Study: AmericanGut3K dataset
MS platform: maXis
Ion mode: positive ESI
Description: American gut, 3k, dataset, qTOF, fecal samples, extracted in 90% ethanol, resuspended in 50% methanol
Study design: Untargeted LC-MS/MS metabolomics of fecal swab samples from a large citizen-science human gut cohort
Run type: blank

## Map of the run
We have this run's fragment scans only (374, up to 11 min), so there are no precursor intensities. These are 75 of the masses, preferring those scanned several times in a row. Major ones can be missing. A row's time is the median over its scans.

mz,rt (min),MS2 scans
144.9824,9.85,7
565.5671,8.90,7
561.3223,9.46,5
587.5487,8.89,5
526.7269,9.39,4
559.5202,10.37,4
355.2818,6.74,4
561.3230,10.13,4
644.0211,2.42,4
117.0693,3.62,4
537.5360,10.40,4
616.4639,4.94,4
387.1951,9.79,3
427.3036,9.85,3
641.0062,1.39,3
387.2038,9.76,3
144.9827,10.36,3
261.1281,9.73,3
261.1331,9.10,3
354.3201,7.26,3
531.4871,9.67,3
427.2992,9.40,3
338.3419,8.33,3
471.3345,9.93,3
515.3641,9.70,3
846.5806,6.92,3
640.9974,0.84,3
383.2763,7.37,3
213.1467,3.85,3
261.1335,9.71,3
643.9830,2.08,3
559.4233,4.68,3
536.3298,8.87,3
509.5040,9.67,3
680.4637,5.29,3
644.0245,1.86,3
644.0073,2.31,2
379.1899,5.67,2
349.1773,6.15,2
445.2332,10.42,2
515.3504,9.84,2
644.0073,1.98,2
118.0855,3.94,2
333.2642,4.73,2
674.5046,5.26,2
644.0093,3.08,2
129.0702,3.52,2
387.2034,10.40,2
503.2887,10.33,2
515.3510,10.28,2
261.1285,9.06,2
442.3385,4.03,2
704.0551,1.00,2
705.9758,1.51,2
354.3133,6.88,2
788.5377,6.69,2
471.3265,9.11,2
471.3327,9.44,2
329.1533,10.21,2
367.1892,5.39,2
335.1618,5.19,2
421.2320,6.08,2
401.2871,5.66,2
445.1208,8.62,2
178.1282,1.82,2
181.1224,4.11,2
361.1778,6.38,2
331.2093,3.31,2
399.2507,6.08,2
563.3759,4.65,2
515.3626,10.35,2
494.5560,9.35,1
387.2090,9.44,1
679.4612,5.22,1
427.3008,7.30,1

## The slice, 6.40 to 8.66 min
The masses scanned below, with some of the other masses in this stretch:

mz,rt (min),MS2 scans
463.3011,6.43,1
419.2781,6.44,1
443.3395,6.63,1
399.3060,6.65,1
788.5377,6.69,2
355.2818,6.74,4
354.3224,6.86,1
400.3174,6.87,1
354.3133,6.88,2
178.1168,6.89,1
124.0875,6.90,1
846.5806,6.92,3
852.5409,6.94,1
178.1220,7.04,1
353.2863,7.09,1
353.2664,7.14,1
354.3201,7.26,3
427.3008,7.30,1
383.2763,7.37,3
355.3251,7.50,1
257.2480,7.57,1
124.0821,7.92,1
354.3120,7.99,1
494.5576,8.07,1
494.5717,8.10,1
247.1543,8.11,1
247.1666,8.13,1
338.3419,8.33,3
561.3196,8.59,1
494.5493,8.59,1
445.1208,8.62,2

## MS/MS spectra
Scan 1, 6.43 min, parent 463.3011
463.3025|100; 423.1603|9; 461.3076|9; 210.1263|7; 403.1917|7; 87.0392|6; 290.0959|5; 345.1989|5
Tentative composition C25H44NaO6+. Another ion of the same compound would help confirm this.

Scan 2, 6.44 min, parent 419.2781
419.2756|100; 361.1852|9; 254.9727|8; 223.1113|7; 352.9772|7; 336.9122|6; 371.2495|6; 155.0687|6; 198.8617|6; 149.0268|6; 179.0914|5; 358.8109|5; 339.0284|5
Tentative composition C25H39O5+. A better scan would help confirm this.

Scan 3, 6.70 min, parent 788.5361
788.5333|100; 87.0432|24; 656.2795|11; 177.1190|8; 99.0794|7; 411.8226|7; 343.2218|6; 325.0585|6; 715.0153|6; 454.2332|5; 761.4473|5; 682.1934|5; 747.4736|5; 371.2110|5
Ion formula C38H78NO15+; adduct and structure open. A better scan would help confirm this.

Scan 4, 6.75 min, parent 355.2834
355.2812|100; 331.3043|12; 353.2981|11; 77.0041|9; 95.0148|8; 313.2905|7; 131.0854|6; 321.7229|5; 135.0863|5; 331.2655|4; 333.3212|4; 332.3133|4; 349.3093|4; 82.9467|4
Ion formula C21H39O4+; adduct and structure open. A better scan would help confirm this.

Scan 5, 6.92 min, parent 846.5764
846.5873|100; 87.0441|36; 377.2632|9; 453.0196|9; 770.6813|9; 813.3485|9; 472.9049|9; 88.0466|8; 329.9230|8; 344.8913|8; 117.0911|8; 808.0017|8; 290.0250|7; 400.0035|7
Fragments with one fitting formula: 117.0911 C6H13O2+, 87.0441 C4H7O2+. Formula: undetermined. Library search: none.

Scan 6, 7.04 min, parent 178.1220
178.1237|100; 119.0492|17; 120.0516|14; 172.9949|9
Tentative composition C11H16NO+.

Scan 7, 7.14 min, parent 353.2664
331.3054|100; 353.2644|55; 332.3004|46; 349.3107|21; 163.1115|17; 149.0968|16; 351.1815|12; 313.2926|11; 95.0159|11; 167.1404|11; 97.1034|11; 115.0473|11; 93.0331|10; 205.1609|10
Ion formula C19H38NaO4+; adduct and structure open. Another ion of the same compound would help confirm this. Much of the strong signal is not assigned to this ion.

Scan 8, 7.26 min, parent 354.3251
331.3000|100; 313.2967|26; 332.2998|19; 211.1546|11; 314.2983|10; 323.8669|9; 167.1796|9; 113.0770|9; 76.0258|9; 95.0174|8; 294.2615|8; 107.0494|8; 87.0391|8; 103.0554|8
Fragments with one fitting formula: 107.0494 C7H7O+. Formula: undetermined. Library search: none.

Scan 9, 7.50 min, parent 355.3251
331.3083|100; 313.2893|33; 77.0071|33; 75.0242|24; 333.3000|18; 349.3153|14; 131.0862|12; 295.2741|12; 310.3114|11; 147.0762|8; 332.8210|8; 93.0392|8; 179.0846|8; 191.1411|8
Fragments with one fitting formula: 131.0862 C10H11+. Formula: undetermined. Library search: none.

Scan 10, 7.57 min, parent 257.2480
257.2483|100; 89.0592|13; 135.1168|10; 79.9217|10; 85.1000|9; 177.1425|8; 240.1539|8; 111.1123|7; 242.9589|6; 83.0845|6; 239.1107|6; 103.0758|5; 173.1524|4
C16H33O2+; most likely C16H32O2 as [M+H]+. No structure assigned.
Fragment ions:
83.0845 C6H11+
85.1000 C6H13+
103.0758 C5H11O2+
135.1168 C10H15+
173.1524 C10H21O2+ (C6H12 lost)
257.2483 C16H33O2+ precursor
Possible structures for C16H32O2 [M+H]+ (probability):
Ethyl myristate, CCCCCCCCCCCCCC(=O)OCC 0.34
Dodecyl butyrate, CCCCCCCCCCCCOC(=O)CCC 0.07
Methyl pentadecanoate, CCCCCCCCCCCCCCC(=O)OC 0.06
Palmitic acid, CCCCCCCCCCCCCCCC(=O)O 0.05
other 0.48

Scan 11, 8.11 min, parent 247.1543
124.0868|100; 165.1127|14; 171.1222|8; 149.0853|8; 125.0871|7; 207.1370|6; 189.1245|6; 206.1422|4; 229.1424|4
Tentative composition C12H23O5+. The call may need more than this one scan. Much of the strong signal is not assigned to this ion.

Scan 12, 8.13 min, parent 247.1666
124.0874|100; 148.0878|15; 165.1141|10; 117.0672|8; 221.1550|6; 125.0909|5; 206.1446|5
Tentative composition C12H19N6+. A better scan would help confirm this.
Fragment ions:
124.0874 C6H10N3+
165.1141 C8H13N4+ (C4H6N2 lost)

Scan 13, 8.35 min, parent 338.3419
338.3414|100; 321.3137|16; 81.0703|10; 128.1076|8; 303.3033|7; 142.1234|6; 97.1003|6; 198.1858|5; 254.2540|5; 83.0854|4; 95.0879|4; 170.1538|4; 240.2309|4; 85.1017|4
A weak lead: FA 22:1 amide, C22H43NO, [M+H]+.
Fragment ions:
81.0703 C6H9+
83.0854 C6H11+
85.1017 C6H13+
97.1003 C7H13+
128.1076 C7H14NO+
142.1234 C8H16NO+
170.1538 C10H20NO+
198.1858 C12H24NO+
240.2309 C15H30NO+ (C7H14 lost)
303.3033 C22H39+ (H2O + NH3 lost)
321.3137 C22H41O+ (NH3 lost)
338.3414 C22H44NO+ precursor

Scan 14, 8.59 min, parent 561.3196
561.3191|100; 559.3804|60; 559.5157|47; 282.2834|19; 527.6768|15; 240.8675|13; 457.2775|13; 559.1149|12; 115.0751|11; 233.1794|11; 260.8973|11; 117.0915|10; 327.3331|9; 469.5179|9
Fragments with one fitting formula: 117.0915 C6H13O2+. Formula: undetermined. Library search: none.

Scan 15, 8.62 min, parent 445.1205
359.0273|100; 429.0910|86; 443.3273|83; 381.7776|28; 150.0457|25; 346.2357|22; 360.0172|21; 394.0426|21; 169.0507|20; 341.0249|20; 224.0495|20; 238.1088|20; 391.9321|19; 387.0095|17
Tentative composition C20H26KN2O5S+. A better scan would help confirm this.

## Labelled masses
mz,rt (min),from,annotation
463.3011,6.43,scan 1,tentatively C25H44NaO6+
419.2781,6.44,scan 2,tentatively C25H39O5+
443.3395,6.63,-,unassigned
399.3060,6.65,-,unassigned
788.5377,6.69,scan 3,probably C38H78NO15+
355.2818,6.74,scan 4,probably C21H39O4+
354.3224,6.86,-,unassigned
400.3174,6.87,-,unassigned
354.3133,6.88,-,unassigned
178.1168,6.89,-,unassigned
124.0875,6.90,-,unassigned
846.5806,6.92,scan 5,unassigned
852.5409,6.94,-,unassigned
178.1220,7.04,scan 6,tentatively C11H16NO+
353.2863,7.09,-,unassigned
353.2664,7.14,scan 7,probably C19H38NaO4+ (the spectrum may be mixed)
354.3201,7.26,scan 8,unassigned
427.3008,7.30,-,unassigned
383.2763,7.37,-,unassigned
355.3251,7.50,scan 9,unassigned
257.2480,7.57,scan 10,probably C16H32O2 [M+H]+
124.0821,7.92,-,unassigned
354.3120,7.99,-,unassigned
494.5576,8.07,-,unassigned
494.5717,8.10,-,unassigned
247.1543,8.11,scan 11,tentatively C12H23O5+ (the spectrum may be mixed)
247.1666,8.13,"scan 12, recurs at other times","tentatively C12H19N6+ (perhaps background, or a peak's tail)"
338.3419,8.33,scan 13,"tentatively FA 22:1 amide, C22H43NO [M+H]+, usually a lab contaminant"
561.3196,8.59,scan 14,unassigned
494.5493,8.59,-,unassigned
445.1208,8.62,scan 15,tentatively C20H26KN2O5S+